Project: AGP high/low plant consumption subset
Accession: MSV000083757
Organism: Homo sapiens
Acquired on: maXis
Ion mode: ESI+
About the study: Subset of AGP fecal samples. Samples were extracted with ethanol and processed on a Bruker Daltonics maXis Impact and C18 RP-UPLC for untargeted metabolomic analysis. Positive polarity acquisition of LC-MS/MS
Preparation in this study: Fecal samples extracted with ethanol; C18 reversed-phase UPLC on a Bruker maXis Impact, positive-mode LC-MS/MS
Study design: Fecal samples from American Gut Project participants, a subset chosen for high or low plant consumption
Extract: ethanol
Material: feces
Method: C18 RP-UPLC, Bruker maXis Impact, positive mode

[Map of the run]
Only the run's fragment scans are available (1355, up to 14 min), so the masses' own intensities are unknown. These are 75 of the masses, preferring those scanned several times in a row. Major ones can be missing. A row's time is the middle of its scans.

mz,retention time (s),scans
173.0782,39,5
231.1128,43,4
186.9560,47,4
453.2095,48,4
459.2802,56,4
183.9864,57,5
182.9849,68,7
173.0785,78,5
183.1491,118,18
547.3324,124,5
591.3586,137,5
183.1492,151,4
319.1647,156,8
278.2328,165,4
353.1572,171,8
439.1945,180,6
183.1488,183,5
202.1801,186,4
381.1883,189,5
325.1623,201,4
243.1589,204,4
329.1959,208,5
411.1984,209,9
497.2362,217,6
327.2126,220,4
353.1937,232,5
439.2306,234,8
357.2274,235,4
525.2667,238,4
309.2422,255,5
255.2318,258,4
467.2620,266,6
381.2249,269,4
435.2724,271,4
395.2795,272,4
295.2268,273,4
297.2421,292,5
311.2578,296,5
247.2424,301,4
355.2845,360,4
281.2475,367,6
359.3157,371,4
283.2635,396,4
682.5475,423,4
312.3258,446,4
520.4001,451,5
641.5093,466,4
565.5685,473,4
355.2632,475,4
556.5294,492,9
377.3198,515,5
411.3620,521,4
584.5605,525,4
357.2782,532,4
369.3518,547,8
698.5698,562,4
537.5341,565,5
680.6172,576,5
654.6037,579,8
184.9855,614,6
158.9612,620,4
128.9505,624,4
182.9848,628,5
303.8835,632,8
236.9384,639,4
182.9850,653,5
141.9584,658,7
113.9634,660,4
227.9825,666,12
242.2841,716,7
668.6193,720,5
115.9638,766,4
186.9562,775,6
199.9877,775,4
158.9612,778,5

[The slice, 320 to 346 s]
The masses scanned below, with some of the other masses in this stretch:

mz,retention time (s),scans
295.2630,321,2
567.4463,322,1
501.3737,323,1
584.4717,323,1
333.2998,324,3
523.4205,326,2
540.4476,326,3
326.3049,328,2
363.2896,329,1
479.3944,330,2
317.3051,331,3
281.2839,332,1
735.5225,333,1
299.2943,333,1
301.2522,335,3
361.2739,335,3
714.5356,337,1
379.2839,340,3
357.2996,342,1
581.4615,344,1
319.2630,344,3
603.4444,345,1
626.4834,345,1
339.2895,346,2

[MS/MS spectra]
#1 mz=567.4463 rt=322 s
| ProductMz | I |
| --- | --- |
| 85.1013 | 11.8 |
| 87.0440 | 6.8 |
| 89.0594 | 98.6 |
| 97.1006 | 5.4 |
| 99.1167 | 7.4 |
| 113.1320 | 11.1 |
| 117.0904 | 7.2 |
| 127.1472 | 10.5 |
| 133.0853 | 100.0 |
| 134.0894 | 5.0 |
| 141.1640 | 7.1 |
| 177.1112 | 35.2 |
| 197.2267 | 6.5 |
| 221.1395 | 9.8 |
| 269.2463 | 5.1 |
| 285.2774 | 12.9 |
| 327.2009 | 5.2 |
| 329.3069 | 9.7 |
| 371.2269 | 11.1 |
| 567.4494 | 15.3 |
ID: C30H63O9+; most likely C30H62O9 as [M+H]+. No structure assigned. (p = 0.95). Class: Organooxygen compounds.
Ranked candidates for C30H62O9 [M+H]+: CCCCCCCCCCCCCCOCCOCCOCCOCCOCCOCCOCCOCCO (0.49); something else (0.51)
Peak formulas, by exact mass: 567.4494 precursor; 371.2269 C16H35O9+; 327.2009 C14H31O8+; 285.2774 C18H37O2+; 269.2463 C17H33O2+; 197.2267 C14H29+; 177.1112 C8H17O4+; 141.1640 C10H21+; 133.0853 C6H13O3+; 127.1472 C9H19+; 117.0904 C6H13O2+; 113.1320 C8H17+; 99.1167 C7H15+; 97.1006 C7H13+; 89.0594 C4H9O2+; 87.0440 C4H7O2+; 85.1013 C6H13+

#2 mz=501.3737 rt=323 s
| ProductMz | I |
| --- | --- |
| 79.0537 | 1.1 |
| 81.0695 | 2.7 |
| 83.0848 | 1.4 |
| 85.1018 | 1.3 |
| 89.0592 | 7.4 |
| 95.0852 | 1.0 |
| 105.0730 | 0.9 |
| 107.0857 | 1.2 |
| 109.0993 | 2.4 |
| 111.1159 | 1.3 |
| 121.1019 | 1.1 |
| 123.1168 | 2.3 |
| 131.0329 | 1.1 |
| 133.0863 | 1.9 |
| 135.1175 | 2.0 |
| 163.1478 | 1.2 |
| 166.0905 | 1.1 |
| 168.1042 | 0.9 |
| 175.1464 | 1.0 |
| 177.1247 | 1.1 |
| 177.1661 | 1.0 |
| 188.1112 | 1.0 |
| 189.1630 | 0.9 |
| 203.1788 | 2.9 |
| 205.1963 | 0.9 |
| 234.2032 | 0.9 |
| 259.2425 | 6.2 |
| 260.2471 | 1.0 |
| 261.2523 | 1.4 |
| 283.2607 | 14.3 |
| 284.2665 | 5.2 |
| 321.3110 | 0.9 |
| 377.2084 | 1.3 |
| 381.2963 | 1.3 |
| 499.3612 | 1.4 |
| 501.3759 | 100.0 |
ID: Low-mass fragments fit 163.1478 C12H19+, 133.0863 C6H13O3+, 123.1168 C9H15+, 111.1159 C8H15+, 107.0857 C8H11+, 95.0852 C7H11+, 89.0592 C4H9O2+, 83.0848 C6H11+, 81.0695 C6H9+, 79.0537 C6H7+. No formula scored well. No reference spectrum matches.

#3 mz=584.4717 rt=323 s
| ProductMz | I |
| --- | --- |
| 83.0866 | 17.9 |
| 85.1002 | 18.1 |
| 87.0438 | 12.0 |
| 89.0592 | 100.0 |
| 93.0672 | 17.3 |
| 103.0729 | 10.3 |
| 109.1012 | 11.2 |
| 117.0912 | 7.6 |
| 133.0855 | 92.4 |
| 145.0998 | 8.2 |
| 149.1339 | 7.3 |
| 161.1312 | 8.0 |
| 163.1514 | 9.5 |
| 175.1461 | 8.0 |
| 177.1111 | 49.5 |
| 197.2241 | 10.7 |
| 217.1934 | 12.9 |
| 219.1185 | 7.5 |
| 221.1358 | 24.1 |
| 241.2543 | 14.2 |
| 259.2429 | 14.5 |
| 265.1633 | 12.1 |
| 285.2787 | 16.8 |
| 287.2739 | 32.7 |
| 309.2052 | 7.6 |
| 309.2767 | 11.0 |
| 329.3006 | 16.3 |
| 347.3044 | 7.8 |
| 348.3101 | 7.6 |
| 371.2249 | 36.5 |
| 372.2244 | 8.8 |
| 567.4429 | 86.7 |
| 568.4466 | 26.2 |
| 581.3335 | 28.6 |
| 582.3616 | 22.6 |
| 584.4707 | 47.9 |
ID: Elutes with scan 1, and together they fit one molecule, C30H62O9, as [M+H]+ there and [M+NH4]+ here. So this ion is probably C30H66NO9+.
Peak formulas, by exact mass: 584.4707 precursor; 567.4429 C30H63O9+ (NH3 lost); 348.3101 C19H42NO4+; 309.2767 C20H37O2+; 309.2052 C18H29O4+; 287.2739 C21H35+; 285.2787 C18H37O2+; 265.1633 C12H25O6+; 177.1111 C8H17O4+; 161.1312 C12H17+; 133.0855 C6H13O3+; 117.0912 C6H13O2+; 109.1012 C8H13+; 89.0592 C4H9O2+; 87.0438 C4H7O2+; 85.1002 C6H13+

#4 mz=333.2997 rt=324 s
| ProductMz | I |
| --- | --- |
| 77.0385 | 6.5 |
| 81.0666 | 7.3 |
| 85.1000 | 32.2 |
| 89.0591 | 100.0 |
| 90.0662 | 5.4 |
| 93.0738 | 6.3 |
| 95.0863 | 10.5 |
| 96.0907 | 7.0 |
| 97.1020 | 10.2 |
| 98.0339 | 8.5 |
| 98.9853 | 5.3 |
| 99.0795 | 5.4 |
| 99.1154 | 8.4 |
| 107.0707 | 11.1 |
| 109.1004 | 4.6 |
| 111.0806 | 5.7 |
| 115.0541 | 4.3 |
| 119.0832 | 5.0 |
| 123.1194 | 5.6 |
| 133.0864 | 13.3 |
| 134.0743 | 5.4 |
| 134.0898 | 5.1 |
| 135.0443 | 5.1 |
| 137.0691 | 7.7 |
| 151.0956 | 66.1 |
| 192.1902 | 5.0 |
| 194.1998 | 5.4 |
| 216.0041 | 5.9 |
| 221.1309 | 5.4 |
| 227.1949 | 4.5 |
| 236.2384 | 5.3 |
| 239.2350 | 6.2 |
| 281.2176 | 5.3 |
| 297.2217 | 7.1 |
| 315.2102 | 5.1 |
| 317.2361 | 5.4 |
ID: C19H41O4+; most likely C19H40O4 as [M+H]+. No structure assigned. (p = 0.96). Class: Organooxygen compounds.
Ranked candidates for C19H40O4 [M+H]+: 2-[2-(2-tridecoxyethoxy)ethoxy]ethanol, CCCCCCCCCCCCCOCCOCCOCCO (0.43); 2-[2-(2-tridecan-6-yloxyethoxy)ethoxy]ethanol, CCCCCCCC(CCCCC)OCCOCCOCCO (0.03); something else (0.54)
Peak formulas, by exact mass: 151.0956 C6H15O4+; 111.0806 C7H11O+; 109.1004 C8H13+; 107.0707 C4H11O3+; 99.0795 C6H11O+; 95.0863 C7H11+; 85.1000 C6H13+; 77.0385 C6H5+

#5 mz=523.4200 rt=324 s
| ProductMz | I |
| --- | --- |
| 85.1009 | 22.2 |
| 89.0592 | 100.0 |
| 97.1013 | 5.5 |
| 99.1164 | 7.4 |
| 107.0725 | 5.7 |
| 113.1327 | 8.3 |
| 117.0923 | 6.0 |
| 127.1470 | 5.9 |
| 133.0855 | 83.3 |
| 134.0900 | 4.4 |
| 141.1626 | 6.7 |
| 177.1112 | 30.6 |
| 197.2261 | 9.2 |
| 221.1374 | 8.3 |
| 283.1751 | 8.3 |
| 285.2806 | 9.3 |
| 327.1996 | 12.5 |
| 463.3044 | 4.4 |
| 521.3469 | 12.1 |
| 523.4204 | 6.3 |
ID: C28H59O8+; most likely C28H58O8 as [M+H]+. No structure assigned. (p = 0.95). Class: Organooxygen compounds.
Peak formulas, by exact mass: 523.4204 precursor; 327.1996 C14H31O8+; 283.1751 C12H27O7+; 197.2261 C14H29+; 141.1626 C10H21+; 127.1470 C9H19+; 113.1327 C8H17+; 99.1164 C7H15+; 97.1013 C7H13+; 85.1009 C6H13+

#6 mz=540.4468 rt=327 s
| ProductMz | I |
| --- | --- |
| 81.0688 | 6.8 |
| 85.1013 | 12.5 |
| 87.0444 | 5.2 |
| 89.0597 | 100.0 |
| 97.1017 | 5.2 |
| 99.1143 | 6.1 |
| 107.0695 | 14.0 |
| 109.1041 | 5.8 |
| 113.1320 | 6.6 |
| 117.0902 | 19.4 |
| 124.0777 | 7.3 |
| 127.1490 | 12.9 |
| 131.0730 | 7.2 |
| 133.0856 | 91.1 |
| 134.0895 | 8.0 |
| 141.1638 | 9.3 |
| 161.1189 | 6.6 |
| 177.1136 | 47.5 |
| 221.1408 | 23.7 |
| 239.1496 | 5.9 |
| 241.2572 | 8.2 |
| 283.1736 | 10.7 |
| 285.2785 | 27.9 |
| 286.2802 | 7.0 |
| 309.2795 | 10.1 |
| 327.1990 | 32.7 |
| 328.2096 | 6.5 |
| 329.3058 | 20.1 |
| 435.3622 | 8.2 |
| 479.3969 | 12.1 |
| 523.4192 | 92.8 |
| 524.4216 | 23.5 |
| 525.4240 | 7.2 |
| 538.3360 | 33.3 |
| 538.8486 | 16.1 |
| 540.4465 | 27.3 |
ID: Elutes with scan 5, and together they fit one molecule, C28H58O8, as [M+H]+ there and [M+NH4]+ here. That would make the ion C28H62NO8+.
Peak formulas, by exact mass: 540.4465 precursor; 523.4192 C28H59O8+ (NH3 lost); 285.2785 C18H37O2+; 283.1736 C12H27O7+; 141.1638 C10H21+; 117.0902 C6H13O2+; 113.1320 C8H17+; 107.0695 C4H11O3+; 97.1017 C7H13+; 87.0444 C4H7O2+; 85.1013 C6H13+; 81.0688 C6H9+

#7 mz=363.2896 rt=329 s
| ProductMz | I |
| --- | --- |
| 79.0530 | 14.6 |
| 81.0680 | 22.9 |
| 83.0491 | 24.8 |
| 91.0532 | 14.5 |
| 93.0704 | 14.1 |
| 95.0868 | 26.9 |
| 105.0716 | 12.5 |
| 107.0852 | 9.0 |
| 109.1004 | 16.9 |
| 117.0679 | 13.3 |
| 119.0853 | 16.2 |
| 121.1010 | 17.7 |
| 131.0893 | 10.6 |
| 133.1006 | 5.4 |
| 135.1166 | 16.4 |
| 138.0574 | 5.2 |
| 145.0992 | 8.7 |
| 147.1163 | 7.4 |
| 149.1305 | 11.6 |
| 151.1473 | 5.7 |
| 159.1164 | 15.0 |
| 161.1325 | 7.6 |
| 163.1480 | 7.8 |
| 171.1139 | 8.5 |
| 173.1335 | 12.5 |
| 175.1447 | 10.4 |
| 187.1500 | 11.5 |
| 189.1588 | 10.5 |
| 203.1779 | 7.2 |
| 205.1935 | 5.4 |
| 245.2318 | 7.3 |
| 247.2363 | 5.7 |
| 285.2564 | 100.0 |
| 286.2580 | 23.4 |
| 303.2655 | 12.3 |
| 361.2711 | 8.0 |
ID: Tentative composition C23H39O3+. This spectrum alone may not be enough to confirm it. (p = 0.65).
Peak formulas, by exact mass: 285.2564 C21H33+ (C2H6O3 lost); 163.1480 C12H19+; 161.1325 C12H17+; 159.1164 C12H15+; 151.1473 C11H19+; 147.1163 C11H15+; 135.1166 C10H15+; 133.1006 C10H13+; 121.1010 C9H13+; 119.0853 C9H11+; 109.1004 C8H13+; 107.0852 C8H11+; 93.0704 C7H9+; 91.0532 C7H7+; 83.0491 C5H7O+

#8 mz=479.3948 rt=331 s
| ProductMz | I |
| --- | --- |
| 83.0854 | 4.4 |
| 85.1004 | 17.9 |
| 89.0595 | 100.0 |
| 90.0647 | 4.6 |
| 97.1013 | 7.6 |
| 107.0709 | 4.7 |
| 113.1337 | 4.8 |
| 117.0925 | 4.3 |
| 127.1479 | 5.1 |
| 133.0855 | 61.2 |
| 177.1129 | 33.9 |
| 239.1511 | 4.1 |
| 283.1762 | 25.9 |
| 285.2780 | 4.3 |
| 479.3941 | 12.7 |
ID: Tentatively 3,6,9,12,15,18-Hexaoxadotriacontan-1-ol, CCCCCCCCCCCCCCOCCOCCOCCOCCOCCOCCO or a related isomer (C26H54O7, [M+H]+). (p = 0.51). Class: Organooxygen compounds.
Ranked candidates for C26H54O7 [M+H]+: 3,6,9,12,15,18-Hexaoxadotriacontan-1-ol, CCCCCCCCCCCCCCOCCOCCOCCOCCOCCOCCO (0.36); something else (0.64)
Peak formulas, by exact mass: 479.3941 precursor; 285.2780 C18H37O2+; 127.1479 C9H19+; 107.0709 C4H11O3+; 97.1013 C7H13+; 85.1004 C6H13+; 83.0854 C6H11+

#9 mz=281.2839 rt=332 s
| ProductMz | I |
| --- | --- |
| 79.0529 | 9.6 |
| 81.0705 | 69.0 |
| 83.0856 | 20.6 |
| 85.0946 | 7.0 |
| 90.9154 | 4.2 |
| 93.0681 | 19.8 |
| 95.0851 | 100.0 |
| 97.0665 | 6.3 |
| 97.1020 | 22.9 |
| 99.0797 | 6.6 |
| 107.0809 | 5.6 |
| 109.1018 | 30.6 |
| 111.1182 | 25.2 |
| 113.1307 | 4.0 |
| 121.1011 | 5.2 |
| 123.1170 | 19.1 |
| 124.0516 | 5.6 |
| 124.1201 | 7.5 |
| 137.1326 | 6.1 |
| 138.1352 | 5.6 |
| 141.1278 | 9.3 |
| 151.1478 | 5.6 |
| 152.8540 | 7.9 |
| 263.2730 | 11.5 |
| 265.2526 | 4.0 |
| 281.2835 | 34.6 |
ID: Tentative composition C19H37O+. This ion alone may not settle the call. (p = 0.84).
Peak formulas, by exact mass: 281.2835 precursor; 265.2526 C18H33O+ (CH4 lost); 263.2730 C19H35+ (H2O lost); 151.1478 C11H19+; 141.1278 C9H17O+; 137.1326 C10H17+; 123.1170 C9H15+; 121.1011 C9H13+; 109.1018 C8H13+; 99.0797 C6H11O+; 95.0851 C7H11+; 83.0856 C6H11+; 81.0705 C6H9+

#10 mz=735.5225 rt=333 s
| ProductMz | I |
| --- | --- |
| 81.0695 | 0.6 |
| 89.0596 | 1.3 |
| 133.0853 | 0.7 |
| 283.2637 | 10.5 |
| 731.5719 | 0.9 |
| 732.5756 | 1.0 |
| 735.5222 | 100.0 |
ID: Low-mass fragments fit 89.0596 C4H9O2+, 81.0695 C6H9+. Ranked ion formulas (unconfirmed): C37H76NaO12+, score 0.37. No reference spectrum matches.

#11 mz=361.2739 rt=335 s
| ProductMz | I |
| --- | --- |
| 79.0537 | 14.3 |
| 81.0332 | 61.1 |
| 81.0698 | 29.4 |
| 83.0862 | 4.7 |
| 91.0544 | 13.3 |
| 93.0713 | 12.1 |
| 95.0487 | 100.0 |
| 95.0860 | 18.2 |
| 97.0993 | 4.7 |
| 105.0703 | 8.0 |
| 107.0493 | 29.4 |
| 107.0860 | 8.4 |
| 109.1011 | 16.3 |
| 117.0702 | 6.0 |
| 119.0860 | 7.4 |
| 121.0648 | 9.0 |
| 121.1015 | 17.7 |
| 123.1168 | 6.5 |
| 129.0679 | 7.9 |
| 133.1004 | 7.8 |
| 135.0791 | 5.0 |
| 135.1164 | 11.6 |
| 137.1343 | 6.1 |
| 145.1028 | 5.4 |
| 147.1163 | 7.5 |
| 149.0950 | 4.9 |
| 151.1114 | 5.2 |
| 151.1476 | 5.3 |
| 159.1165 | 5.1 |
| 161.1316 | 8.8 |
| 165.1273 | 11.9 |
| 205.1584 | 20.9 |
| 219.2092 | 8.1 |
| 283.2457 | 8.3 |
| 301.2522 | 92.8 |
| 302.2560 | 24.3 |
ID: Tentative composition C23H37O3+. (p = 0.78).
Peak formulas, by exact mass: 301.2522 C21H33O+ (C2H4O2 lost); 205.1584 C14H21O+; 165.1273 C11H17O+; 161.1316 C12H17+; 159.1165 C12H15+; 151.1476 C11H19+; 151.1114 C10H15O+; 149.0950 C10H13O+; 147.1163 C11H15+; 135.1164 C10H15+; 133.1004 C10H13+; 123.1168 C9H15+; 121.1015 C9H13+; 121.0648 C8H9O+; 119.0860 C9H11+; 117.0702 C9H9+; 109.1011 C8H13+; 107.0860 C8H11+; 107.0493 C7H7O+; 105.0703 C8H9+; 95.0860 C7H11+; 95.0487 C6H7O+; 91.0544 C7H7+; 83.0862 C6H11+; 81.0698 C6H9+; 81.0332 C5H5O+; 79.0537 C6H7+

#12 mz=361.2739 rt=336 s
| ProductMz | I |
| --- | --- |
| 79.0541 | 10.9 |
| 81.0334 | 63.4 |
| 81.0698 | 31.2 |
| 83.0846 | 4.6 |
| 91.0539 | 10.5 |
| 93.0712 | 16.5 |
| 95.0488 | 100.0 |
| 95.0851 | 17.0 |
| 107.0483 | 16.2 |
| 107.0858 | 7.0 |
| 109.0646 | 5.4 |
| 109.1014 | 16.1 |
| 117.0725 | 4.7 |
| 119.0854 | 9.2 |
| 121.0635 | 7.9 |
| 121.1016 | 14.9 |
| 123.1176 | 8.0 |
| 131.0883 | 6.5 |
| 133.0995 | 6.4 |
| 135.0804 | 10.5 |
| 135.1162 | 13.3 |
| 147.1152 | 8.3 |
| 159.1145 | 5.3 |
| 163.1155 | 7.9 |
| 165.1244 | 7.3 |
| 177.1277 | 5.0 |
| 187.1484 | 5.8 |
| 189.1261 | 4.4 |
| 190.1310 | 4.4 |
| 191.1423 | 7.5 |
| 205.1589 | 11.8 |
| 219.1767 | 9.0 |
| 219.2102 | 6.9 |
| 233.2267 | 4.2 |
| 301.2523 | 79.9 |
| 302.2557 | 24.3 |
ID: Tentative composition C23H37O3+. (p = 0.78).
Peak formulas, by exact mass: 301.2523 C21H33O+ (C2H4O2 lost); 233.2267 C17H29+; 219.2102 C16H27+; 205.1589 C14H21O+; 191.1423 C13H19O+; 189.1261 C13H17O+; 187.1484 C14H19+; 177.1277 C12H17O+; 135.1162 C10H15+; 135.0804 C9H11O+; 121.1016 C9H13+; 119.0854 C9H11+; 109.1014 C8H13+; 109.0646 C7H9O+; 107.0858 C8H11+; 107.0483 C7H7O+; 95.0851 C7H11+; 95.0488 C6H7O+; 91.0539 C7H7+; 83.0846 C6H11+; 81.0698 C6H9+; 81.0334 C5H5O+; 79.0541 C6H7+

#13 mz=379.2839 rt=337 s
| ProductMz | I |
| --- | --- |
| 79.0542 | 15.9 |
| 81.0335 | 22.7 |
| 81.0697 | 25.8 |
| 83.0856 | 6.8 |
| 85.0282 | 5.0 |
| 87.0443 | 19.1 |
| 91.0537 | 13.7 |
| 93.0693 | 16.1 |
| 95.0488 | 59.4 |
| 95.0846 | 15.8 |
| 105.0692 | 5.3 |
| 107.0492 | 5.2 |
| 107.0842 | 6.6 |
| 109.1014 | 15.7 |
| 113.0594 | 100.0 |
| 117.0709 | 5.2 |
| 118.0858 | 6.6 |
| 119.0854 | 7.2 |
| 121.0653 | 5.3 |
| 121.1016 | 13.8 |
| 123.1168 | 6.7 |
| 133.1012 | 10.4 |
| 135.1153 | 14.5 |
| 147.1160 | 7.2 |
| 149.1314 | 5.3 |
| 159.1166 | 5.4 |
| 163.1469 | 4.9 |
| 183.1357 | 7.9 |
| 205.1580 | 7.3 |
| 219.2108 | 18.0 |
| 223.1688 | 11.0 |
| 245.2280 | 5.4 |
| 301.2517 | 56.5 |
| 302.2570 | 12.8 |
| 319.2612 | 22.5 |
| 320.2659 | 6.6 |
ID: Tentatively Persenone A, CCCCCC=CCC=CCCCCCC=CC(=O)CC(O)COC(C)=O or a related isomer (C23H38O4, [M+H]+). (p = 0.51).
Peak formulas, by exact mass: 319.2612 C21H35O2+ (C2H4O2 lost); 301.2517 C21H33O+ (C2H6O3 lost); 223.1688 C14H23O2+; 219.2108 C16H27+; 205.1580 C14H21O+; 163.1469 C12H19+; 159.1166 C12H15+; 149.1314 C11H17+; 147.1160 C11H15+; 133.1012 C10H13+; 123.1168 C9H15+; 121.1016 C9H13+; 121.0653 C8H9O+; 119.0854 C9H11+; 113.0594 C6H9O2+; 109.1014 C8H13+; 107.0492 C7H7O+; 105.0692 C8H9+; 95.0846 C7H11+; 95.0488 C6H7O+; 93.0693 C7H9+; 91.0537 C7H7+; 87.0443 C4H7O2+; 85.0282 C4H5O2+; 83.0856 C6H11+; 81.0697 C6H9+; 81.0335 C5H5O+; 79.0542 C6H7+

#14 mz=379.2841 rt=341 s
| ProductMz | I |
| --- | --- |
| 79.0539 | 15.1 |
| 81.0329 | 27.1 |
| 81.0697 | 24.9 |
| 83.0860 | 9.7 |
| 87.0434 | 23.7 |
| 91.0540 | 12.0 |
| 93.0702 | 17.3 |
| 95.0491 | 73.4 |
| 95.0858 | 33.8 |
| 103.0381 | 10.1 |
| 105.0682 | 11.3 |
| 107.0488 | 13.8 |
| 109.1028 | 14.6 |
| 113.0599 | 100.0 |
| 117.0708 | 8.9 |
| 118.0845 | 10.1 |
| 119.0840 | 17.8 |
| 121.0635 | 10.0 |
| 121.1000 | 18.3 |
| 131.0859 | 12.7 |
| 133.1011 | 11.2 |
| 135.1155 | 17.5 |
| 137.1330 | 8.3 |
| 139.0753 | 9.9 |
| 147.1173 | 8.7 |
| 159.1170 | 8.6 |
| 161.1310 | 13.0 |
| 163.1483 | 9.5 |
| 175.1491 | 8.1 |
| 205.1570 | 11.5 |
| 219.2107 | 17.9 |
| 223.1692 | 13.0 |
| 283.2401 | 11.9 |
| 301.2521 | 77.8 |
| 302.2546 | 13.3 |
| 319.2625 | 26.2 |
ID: Tentatively Persenone A, CCCCCC=CCC=CCCCCCC=CC(=O)CC(O)COC(C)=O or a related isomer (C23H38O4, [M+H]+). (p = 0.51).
Peak formulas, by exact mass: 319.2625 C21H35O2+ (C2H4O2 lost); 301.2521 C21H33O+ (C2H6O3 lost); 283.2401 C21H31+; 223.1692 C14H23O2+; 219.2107 C16H27+; 163.1483 C12H19+; 159.1170 C12H15+; 147.1173 C11H15+; 139.0753 C8H11O2+; 137.1330 C10H17+; 133.1011 C10H13+; 131.0859 C10H11+; 121.1000 C9H13+; 113.0599 C6H9O2+; 107.0488 C7H7O+; 103.0381 C4H7O3+; 95.0858 C7H11+; 95.0491 C6H7O+; 93.0702 C7H9+; 91.0540 C7H7+; 87.0434 C4H7O2+; 83.0860 C6H11+; 81.0697 C6H9+; 81.0329 C5H5O+; 79.0539 C6H7+

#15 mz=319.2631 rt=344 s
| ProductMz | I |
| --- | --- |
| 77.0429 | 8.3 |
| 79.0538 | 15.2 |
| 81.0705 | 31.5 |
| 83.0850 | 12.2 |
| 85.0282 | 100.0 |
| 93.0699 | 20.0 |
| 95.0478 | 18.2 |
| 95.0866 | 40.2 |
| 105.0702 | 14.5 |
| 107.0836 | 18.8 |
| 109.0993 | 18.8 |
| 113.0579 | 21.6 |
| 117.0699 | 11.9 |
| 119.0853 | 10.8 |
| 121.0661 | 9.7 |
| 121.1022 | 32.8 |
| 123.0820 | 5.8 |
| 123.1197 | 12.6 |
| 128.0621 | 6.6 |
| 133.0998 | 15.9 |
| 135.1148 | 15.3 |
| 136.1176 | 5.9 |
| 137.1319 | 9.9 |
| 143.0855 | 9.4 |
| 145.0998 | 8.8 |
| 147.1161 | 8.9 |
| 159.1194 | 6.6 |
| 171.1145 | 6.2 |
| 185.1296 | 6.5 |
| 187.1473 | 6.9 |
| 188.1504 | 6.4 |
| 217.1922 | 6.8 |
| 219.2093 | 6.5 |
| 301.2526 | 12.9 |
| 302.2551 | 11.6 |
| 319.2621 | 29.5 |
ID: The ion is C21H35O2+. A better scan would help confirm this. (p = 0.98).
Peak formulas, by exact mass: 319.2621 precursor; 301.2526 C21H33O+ (H2O lost); 219.2093 C16H27+; 187.1473 C14H19+; 147.1161 C11H15+; 143.0855 C11H11+; 137.1319 C10H17+; 119.0853 C9H11+; 117.0699 C9H9+; 105.0702 C8H9+; 93.0699 C7H9+; 85.0282 C4H5O2+; 83.0850 C6H11+; 81.0705 C6H9+; 79.0538 C6H7+

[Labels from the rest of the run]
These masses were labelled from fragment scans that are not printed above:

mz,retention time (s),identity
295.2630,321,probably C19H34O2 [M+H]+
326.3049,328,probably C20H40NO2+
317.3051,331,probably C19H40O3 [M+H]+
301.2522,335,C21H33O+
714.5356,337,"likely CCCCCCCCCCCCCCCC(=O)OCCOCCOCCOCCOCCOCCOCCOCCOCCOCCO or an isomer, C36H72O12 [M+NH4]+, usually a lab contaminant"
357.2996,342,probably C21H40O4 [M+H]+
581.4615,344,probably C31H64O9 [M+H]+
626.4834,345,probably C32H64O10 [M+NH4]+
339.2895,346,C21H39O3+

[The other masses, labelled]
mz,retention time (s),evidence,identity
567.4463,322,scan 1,probably C30H62O9 [M+H]+
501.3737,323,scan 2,no label
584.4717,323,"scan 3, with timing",probably [M+NH4]+ of the molecule that gives 567.4463 (C30H62O9)
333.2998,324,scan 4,probably C19H40O4 [M+H]+
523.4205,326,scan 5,probably C28H58O8 [M+H]+
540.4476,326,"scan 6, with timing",probably [M+NH4]+ of the molecule that gives 523.4205 (C28H58O8)
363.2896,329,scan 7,tentatively C23H39O3+
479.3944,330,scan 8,"tentatively 3,6,9,12,15,18-Hexaoxadotriacontan-1-ol or an isomer, C26H54O7 [M+H]+, usually a lab contaminant"
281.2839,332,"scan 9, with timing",probably [M+H-2H2O]+ of the molecule that gives 317.3051 (C19H40O3)
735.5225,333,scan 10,no label
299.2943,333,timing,probably [M+H-H2O]+ of the molecule that gives 317.3051 (C19H40O3)
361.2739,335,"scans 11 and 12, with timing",probably [M+H-H2O]+ of the molecule that gives 379.2839 (tentatively Persenone A or an isomer)
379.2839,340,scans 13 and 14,"tentatively Persenone A or an isomer, C23H38O4 [M+H]+"
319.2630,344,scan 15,probably C21H35O2+
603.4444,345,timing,probably [M+Na]+ of the molecule that gives 581.4615 (C31H64O9)

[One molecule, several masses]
- At 322 s, 2 masses probably come from one molecule, C30H62O9: 567.4463 [M+H]+ and 584.4717 [M+NH4]+.
- At 326 s, 2 masses probably come from one molecule, C28H58O8: 523.4205 [M+H]+ and 540.4476 [M+NH4]+.
- At 331 s, 3 masses probably come from one molecule, C19H40O3: 317.3051 [M+H]+, 299.2943 [M+H-H2O]+ and 281.2839 [M+H-2H2O]+.
- At 340 s, 2 masses probably come from one molecule, tentatively Persenone A or an isomer (C23H38O4): 379.2839 [M+H]+ and 361.2739 [M+H-H2O]+.
- At 344 s, 2 masses probably come from one molecule, C31H64O9: 581.4615 [M+H]+ and 603.4444 [M+Na]+.